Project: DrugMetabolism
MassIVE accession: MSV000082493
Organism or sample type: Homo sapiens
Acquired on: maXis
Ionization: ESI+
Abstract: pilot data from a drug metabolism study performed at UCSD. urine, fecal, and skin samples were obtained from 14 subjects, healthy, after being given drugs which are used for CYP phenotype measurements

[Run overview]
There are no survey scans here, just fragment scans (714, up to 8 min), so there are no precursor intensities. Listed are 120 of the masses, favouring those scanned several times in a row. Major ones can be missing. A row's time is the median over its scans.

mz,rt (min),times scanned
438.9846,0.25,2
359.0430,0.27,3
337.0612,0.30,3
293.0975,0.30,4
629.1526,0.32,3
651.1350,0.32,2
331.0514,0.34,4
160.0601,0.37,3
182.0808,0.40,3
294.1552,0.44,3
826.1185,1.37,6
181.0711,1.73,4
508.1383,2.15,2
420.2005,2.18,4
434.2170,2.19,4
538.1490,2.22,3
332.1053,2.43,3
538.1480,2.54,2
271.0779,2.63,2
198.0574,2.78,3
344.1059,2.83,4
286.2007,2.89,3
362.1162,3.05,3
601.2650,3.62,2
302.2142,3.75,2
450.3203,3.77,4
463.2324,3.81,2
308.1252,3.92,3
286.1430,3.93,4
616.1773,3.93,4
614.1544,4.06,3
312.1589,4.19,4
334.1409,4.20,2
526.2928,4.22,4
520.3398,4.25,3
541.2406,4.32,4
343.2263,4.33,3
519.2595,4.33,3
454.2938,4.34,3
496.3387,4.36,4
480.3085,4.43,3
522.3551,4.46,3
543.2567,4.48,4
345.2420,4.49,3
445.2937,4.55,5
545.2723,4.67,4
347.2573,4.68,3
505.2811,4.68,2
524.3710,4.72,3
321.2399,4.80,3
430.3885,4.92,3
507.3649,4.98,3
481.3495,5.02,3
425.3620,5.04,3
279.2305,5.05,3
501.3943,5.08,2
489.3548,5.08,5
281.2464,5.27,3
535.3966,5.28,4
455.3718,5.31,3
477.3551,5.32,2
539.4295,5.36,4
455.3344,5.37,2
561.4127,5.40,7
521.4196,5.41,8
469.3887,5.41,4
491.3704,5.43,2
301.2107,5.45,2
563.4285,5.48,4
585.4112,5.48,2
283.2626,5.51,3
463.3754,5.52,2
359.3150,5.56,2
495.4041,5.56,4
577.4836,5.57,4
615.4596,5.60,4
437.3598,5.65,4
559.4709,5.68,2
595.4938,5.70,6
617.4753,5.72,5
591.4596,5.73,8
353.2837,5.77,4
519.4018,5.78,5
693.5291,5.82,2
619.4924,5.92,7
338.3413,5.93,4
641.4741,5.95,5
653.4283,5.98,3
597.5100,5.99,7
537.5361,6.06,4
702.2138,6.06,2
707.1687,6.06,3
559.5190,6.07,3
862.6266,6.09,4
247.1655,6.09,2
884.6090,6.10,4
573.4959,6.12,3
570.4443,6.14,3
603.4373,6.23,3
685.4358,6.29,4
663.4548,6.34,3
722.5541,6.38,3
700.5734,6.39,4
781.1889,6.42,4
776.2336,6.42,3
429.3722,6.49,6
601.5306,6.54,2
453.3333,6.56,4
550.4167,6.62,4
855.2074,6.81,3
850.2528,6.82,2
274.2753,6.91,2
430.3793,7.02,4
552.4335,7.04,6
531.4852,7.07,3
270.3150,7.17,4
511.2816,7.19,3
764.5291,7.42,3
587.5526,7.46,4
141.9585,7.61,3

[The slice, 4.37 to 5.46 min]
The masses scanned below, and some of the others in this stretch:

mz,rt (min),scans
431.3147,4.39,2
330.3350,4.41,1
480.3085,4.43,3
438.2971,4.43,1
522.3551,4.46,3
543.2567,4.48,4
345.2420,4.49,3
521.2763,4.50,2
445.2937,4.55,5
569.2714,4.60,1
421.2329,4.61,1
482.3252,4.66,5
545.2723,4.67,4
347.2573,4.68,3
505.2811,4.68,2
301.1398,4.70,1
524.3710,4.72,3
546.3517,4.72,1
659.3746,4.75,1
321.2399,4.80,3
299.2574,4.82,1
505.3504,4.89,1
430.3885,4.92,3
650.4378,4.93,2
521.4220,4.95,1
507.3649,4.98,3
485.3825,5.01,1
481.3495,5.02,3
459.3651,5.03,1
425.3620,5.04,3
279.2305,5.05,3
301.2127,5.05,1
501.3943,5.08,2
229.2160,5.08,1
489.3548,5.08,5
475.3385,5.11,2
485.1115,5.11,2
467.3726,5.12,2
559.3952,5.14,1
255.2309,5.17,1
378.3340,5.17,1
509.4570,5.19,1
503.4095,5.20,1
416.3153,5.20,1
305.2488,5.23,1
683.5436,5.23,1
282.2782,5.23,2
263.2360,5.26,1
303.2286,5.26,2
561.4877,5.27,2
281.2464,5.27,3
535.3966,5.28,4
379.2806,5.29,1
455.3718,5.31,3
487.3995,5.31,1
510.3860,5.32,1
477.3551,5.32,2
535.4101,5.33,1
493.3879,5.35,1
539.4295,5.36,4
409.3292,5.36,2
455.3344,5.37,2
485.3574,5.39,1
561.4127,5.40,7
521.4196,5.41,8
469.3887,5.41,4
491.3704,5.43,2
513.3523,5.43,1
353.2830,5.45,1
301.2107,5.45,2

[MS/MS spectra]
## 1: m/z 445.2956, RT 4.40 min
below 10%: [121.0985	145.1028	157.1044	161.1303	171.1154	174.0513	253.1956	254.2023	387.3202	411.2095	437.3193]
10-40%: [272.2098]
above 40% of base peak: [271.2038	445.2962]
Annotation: Best ion formula, uncertain: C27H41O5+. A better scan would help confirm this.
Ranked candidates for C27H40O5 [M+H]+:
- 14% CC12CCC3C(CC=C4CC(OC(=O)CCCCCCC(=O)O)CCC43C)C1CCC2=O
- 86% none of these
Peaks:
- m/z 445.2962 C27H41O5+ precursor
- m/z 271.2038 C19H27O+
- m/z 253.1956 C19H25+

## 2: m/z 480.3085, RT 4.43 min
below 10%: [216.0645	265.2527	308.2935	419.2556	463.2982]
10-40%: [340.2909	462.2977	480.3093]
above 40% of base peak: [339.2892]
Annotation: Fragments are those of a lysophosphatidylethanolamine. Mass fits LPE 18:1, C23H46NO7P, as [M+H]+. Double-bond position and branching are not determined.
Peaks:
- m/z 480.3093 C23H47NO7P+ precursor
- m/z 462.2977 C23H45NO6P+ loss of H2O
- m/z 419.2556 C21H40O6P+ loss of C2H7NO
- m/z 339.2892 C21H39O3+
- m/z 308.2935 C20H38NO+

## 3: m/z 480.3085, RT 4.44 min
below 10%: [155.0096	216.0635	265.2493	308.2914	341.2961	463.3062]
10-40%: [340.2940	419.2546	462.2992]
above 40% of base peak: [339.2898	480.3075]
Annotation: [M+H]+ of LPE 18:1, C23H46NO7P (rule-based lipid annotation).
Peaks:
- m/z 480.3075 C23H47NO7P+ precursor
- m/z 462.2992 C23H45NO6P+ loss of H2O
- m/z 419.2546 C21H40O6P+ loss of C2H7NO
- m/z 339.2898 C21H39O3+
- m/z 216.0635 C5H15NO6P+

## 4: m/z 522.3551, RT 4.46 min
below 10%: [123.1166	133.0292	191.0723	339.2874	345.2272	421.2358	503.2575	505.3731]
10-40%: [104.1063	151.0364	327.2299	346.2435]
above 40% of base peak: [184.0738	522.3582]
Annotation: Lipid: LPC 18:1 (C26H52NO7P, [M+H]+). Double-bond position and branching are not determined.
Peaks:
- m/z 522.3582 C26H53NO7P+ precursor
- m/z 421.2358 C20H38O7P+
- m/z 339.2874 C21H39O3+
- m/z 327.2299 C15H36O5P+
- m/z 184.0738 C5H15NO4P+
- m/z 123.1166 C9H15+
- m/z 104.1063 C5H14NO+

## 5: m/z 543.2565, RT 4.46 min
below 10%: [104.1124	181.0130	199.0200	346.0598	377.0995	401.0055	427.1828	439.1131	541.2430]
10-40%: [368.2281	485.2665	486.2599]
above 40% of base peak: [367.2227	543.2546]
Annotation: Best ion formula, uncertain: C28H40NaO9+.
Peaks:
- m/z 543.2546 C28H40NaO9+ precursor
- m/z 367.2227 C22H32NaO3+
- m/z 199.0200 C6H8NaO6+
- m/z 181.0130 C8H5O5+

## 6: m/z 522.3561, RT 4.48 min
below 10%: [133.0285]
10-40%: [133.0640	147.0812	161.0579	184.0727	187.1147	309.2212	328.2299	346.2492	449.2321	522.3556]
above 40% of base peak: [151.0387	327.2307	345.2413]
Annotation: Best ion formula, uncertain: C33H48NO4+.
Peaks:
- m/z 522.3556 C33H48NO4+ precursor
- m/z 346.2492 C22H34O3+•
- m/z 345.2413 C22H33O3+
- m/z 327.2307 C22H31O2+
- m/z 309.2212 C22H29O+
- m/z 151.0387 C8H7O3+
- m/z 133.0640 C9H9O+
- m/z 133.0285 C8H5O2+

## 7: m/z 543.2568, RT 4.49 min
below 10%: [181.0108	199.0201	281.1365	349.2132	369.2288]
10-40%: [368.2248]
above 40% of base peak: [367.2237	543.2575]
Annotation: Best ion formula, uncertain: C28H40NaO9+. A better scan would help confirm this.
Peaks:
- m/z 543.2575 C28H40NaO9+ precursor
- m/z 367.2237 C22H32NaO3+
- m/z 349.2132 C22H30NaO2+
- m/z 199.0201 C6H8NaO6+
- m/z 181.0108 C6H6NaO5+

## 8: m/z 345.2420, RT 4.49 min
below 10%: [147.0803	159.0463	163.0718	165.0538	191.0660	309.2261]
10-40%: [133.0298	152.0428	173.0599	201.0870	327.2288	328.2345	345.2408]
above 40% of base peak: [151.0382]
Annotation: Ion formula C22H33O3+; adduct and structure open. May be an in-source fragment.
Peaks:
- m/z 345.2408 C22H33O3+ precursor
- m/z 173.0599 C11H9O2+
- m/z 165.0538 C9H9O3+
- m/z 151.0382 C8H7O3+
- m/z 147.0803 C10H11O+

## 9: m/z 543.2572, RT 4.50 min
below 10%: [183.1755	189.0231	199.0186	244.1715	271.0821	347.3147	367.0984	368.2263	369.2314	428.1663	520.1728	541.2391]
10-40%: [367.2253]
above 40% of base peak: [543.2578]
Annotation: Best ion formula, uncertain: C28H40NaO9+. A better scan would help confirm this.

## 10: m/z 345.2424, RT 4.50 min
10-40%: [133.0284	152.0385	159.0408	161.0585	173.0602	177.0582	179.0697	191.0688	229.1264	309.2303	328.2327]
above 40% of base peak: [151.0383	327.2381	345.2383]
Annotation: Ion formula C22H33O3+; adduct and structure open. May be an in-source fragment.
Peaks:
- m/z 345.2383 C22H33O3+ precursor
- m/z 179.0697 C10H11O3+
- m/z 173.0602 C11H9O2+
- m/z 161.0585 C10H9O2+
- m/z 151.0383 C8H7O3+
- m/z 133.0284 C8H5O2+

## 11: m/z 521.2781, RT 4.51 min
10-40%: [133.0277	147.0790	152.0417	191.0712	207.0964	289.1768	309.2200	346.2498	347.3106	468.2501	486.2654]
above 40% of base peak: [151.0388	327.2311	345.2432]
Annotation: Unknown.

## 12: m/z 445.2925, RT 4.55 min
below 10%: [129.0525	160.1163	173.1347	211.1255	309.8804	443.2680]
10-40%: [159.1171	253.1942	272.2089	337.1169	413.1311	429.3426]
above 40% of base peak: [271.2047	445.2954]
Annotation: Likely formula C27H40O5 ([M+H]+, ion C27H41O5+). Likely class: Steroids and steroid derivatives.
Ranked candidates for C27H40O5 [M+H]+:
- 22% CC12CCC3C(CC=C4CC(OC(=O)CCCCCCC(=O)O)CCC43C)C1CCC2=O
- 78% none of these
Peaks:
- m/z 445.2954 C27H41O5+ precursor
- m/z 271.2047 C19H27O+
- m/z 253.1942 C19H25+
- m/z 159.1171 C12H15+

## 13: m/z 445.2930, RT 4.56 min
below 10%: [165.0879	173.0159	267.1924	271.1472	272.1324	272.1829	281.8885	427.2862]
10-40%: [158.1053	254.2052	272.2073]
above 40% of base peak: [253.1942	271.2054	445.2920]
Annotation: Best ion formula, uncertain: C27H41O5+. A better scan would help confirm this.
Ranked candidates for C27H40O5 [M+H]+:
- 15% CC12CCC3C(CC=C4CC(OC(=O)CCCCCCC(=O)O)CCC43C)C1CCC2=O
- 85% none of these
Peaks:
- m/z 271.2054 C19H27O+
- m/z 253.1942 C19H25+

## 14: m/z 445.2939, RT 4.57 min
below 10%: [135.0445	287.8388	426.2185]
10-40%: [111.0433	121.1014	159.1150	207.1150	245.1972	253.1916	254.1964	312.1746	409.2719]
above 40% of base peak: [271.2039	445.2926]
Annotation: Likely formula C27H40O5 ([M+H]+, ion C27H41O5+).
Ranked candidates for C27H40O5 [M+H]+:
- 21% CC12CCC3C(CC=C4CC(OC(=O)CCCCCCC(=O)O)CCC43C)C1CCC2=O
- 79% none of these
Peaks:
- m/z 445.2926 C27H41O5+ precursor
- m/z 409.2719 C27H37O3+ loss of 2 H2O
- m/z 271.2039 C19H27O+
- m/z 135.0445 C8H7O2+
- m/z 121.1014 C9H13+
- m/z 111.0433 C6H7O2+

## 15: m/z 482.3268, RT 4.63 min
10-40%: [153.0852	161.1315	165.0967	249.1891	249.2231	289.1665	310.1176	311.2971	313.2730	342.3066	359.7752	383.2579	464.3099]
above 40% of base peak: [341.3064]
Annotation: Precursor loses C2H8NO4P to 341.3064. By mass alone: 161.1315 C12H17+.

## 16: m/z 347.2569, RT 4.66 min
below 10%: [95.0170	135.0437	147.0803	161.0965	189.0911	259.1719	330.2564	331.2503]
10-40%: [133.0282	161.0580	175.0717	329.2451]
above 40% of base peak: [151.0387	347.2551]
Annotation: Level 3: C22H34O3 | [M+H]+ | Ginkgolic acid or isomer | CCCCCCC=CCCCCCCCc1cccc(O)c1C(=O)O Chain isomers are possible.
Peaks:
- m/z 347.2551 C22H35O3+ precursor
- m/z 329.2451 C22H33O2+ loss of H2O
- m/z 189.0911 C12H13O2+
- m/z 161.0965 C11H13O+
- m/z 151.0387 C8H7O3+
- m/z 147.0803 C10H11O+
- m/z 135.0437 C8H7O2+
- m/z 133.0282 C8H5O2+

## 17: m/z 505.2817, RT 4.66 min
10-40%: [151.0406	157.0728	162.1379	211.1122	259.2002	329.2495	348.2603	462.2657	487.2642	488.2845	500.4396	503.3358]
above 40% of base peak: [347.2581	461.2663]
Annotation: Precursor loses C6H8O6 to 329.2495.

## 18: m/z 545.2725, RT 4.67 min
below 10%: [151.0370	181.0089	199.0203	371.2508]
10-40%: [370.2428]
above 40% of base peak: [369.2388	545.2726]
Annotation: Likely formula C28H42O9 ([M+Na]+, ion C28H42NaO9+).
Peaks:
- m/z 545.2726 C28H42NaO9+ precursor
- m/z 369.2388 C22H34NaO3+
- m/z 199.0203 C6H8NaO6+

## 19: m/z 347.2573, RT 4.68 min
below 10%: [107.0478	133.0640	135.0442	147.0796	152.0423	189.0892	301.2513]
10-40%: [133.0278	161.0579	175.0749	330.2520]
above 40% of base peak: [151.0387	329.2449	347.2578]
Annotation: Tentatively Ginkgolic acid, CCCCCCC=CCCCCCCCc1cccc(O)c1C(=O)O or a related isomer (C22H34O3, [M+H]+). A better scan would help confirm this.
Ranked candidates for C22H34O3 [M+H]+:
- 17% Ginkgolic acid, CCCCCCC=CCCCCCCCc1cccc(O)c1C(=O)O
- 83% none of these
Peaks:
- m/z 347.2578 C22H35O3+ precursor
- m/z 301.2513 C21H33O+ loss of CH2O2
- m/z 175.0749 C11H11O2+
- m/z 151.0387 C8H7O3+
- m/z 147.0796 C10H11O+
- m/z 135.0442 C8H7O2+
- m/z 133.0640 C9H9O+
- m/z 133.0278 C8H5O2+

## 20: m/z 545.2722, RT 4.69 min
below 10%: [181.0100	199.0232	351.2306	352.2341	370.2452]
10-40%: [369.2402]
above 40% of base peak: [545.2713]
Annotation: Likely formula C28H42O9 ([M+Na]+, ion C28H42NaO9+).
Peaks:
- m/z 545.2713 C28H42NaO9+ precursor
- m/z 369.2402 C22H34NaO3+
- m/z 199.0232 C8H7O6+
- m/z 181.0100 C6H6NaO5+

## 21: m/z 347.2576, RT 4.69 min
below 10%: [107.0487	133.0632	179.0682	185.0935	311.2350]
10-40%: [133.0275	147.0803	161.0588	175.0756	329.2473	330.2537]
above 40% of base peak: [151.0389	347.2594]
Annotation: Ion formula C22H35O3+; adduct and structure open. May be an in-source fragment.
Peaks:
- m/z 347.2594 C22H35O3+ precursor
- m/z 329.2473 C22H33O2+ loss of H2O
- m/z 311.2350 C22H31O+ loss of 2 H2O
- m/z 175.0756 C11H11O2+
- m/z 161.0588 C10H9O2+
- m/z 151.0389 C8H7O3+
- m/z 147.0803 C10H11O+
- m/z 133.0275 C8H5O2+

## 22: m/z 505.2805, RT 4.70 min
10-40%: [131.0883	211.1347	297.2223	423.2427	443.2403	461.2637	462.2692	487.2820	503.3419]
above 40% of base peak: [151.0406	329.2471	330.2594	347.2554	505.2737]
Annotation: Precursor loses C6H8O6 to 329.2471.

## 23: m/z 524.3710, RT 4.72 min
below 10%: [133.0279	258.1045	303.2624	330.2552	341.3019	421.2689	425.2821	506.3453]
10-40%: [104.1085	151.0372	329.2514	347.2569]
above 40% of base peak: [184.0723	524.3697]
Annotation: Ion formula C26H55NO7P+; adduct and structure open.
Peaks:
- m/z 524.3697 C26H55NO7P+ precursor
- m/z 425.2821 C24H42O4P+
- m/z 421.2689 C21H42O6P+
- m/z 184.0723 C5H15NO4P+
- m/z 133.0279 C8H5O2+

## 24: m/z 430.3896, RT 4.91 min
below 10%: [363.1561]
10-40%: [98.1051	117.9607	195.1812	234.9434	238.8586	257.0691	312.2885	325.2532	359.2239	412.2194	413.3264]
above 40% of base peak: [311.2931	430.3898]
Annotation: Best ion formula, uncertain: C25H52NO4+. A better scan would help confirm this.

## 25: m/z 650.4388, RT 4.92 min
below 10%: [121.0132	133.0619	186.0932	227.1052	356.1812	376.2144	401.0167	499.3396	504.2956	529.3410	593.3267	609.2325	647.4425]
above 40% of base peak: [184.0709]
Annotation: Best ion formula, uncertain: C33H65NO9P+. A better scan would help confirm this.

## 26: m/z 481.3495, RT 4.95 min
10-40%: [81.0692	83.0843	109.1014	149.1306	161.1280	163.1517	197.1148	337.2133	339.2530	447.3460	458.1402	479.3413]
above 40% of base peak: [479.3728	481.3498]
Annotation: By mass alone: 109.1014 C8H13+, 81.0692 C6H9+.

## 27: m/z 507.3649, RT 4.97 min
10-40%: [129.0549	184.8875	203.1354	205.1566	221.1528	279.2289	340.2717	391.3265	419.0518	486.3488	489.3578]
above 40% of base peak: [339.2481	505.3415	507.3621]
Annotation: Best ion formula, uncertain: C28H52NaO6+.

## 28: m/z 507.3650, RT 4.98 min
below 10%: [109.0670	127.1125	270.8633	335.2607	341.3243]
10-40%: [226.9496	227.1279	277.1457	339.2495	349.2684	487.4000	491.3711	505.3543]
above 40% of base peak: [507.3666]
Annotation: Best ion formula, uncertain: C30H51O6+. A better scan would help confirm this.

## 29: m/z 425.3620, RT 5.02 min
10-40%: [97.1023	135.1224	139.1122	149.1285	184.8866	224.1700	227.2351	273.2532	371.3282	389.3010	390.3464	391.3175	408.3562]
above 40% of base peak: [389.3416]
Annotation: Best ion formula, uncertain: C26H49O4+.

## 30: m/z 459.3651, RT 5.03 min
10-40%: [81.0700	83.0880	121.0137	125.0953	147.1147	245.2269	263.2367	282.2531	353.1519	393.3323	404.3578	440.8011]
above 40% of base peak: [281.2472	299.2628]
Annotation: By mass alone: 81.0700 C6H9+.

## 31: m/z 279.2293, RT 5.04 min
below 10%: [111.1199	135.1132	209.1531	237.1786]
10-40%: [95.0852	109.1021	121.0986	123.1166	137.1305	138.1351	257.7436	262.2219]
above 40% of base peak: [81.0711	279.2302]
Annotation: Best ion formula, uncertain: C16H32NaO2+.

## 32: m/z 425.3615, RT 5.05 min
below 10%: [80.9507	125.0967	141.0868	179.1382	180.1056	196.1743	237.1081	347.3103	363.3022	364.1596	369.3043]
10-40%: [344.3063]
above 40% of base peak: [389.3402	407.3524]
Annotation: Likely formula C26H48O4 ([M+H]+, ion C26H49O4+).
Peaks:
- m/z 407.3524 C26H47O3+ loss of H2O
- m/z 389.3402 C26H45O2+ loss of 2 H2O
- m/z 344.3063 C24H40O+•
- m/z 125.0967 C8H13O+

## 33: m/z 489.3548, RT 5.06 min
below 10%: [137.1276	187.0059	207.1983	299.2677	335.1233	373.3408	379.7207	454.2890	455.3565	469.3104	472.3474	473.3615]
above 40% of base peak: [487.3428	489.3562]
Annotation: Ion formula C30H49O5+; adduct and structure open. A better scan would help confirm this.

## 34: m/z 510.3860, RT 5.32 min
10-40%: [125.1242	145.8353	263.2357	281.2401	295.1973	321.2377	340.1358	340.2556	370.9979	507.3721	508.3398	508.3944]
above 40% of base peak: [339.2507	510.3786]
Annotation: Not annotated.

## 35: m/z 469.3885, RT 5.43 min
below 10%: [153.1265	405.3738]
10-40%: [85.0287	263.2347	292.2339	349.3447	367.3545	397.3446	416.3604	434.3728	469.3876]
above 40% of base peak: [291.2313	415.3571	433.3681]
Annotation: Best ion formula, uncertain: C28H53O5+.
Peaks:
- m/z 469.3876 C28H53O5+ precursor
- m/z 433.3681 C28H49O3+ loss of 2 H2O
- m/z 415.3571 C28H47O2+ loss of 3 H2O
- m/z 405.3738 C27H49O2+ loss of CH2O2 + H2O
- m/z 397.3446 C28H45O+
- m/z 367.3545 C24H47O2+
- m/z 349.3447 C24H45O+
- m/z 153.1265 C10H17O+
- m/z 85.0287 C4H5O2+

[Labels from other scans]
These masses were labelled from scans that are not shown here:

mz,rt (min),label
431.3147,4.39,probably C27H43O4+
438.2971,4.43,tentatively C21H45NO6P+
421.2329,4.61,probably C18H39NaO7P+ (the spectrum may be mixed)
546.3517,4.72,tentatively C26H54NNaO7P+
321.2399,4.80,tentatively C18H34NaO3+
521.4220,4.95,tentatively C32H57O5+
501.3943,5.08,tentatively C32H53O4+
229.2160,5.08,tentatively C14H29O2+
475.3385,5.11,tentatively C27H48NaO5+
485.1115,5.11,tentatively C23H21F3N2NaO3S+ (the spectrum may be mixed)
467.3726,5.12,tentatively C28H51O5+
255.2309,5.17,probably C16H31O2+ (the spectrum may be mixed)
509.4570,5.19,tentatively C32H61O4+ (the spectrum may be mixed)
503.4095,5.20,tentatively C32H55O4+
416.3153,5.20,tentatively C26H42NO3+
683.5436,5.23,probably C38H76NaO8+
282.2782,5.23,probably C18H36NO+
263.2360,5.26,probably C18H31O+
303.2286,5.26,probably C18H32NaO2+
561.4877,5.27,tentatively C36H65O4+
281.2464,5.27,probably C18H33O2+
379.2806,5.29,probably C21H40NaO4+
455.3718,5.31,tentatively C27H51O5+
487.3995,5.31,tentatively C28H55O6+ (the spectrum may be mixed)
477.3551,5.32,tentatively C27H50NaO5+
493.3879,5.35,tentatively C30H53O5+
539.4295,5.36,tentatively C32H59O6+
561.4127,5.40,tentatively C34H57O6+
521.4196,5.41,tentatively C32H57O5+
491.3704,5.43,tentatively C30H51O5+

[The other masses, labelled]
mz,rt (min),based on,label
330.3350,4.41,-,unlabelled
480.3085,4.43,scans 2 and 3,"LPE 18:1, C23H46NO7P [M+H]+"
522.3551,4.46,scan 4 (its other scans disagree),"LPC 18:1, C26H52NO7P [M+H]+"
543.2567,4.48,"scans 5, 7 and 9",tentatively C28H40NaO9+
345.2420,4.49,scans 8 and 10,C22H33O3+
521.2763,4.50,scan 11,unlabelled
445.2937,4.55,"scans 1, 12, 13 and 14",probably C27H40O5 [M+H]+
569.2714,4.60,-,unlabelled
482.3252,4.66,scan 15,unlabelled
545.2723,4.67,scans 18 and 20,probably C28H42O9 [M+Na]+
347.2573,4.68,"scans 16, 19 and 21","tentatively Ginkgolic acid or an isomer, C22H34O3 [M+H]+"
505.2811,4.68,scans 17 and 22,unlabelled
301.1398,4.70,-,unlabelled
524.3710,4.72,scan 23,C26H55NO7P+
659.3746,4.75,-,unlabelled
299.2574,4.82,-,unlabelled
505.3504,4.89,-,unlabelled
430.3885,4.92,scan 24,tentatively C25H52NO4+
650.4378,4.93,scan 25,tentatively C33H65NO9P+
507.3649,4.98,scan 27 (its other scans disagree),tentatively C28H52NaO6+
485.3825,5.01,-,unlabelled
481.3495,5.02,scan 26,unlabelled
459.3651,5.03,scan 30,unlabelled
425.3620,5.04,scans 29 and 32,probably C26H48O4 [M+H]+
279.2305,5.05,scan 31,tentatively C16H32NaO2+
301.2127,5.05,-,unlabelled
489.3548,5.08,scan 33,probably C30H49O5+
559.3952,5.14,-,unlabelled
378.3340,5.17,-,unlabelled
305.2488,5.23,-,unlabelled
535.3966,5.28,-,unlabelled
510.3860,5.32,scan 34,unlabelled
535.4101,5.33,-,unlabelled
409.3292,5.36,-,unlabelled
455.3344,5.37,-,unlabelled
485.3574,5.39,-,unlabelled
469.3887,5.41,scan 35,tentatively C28H53O5+
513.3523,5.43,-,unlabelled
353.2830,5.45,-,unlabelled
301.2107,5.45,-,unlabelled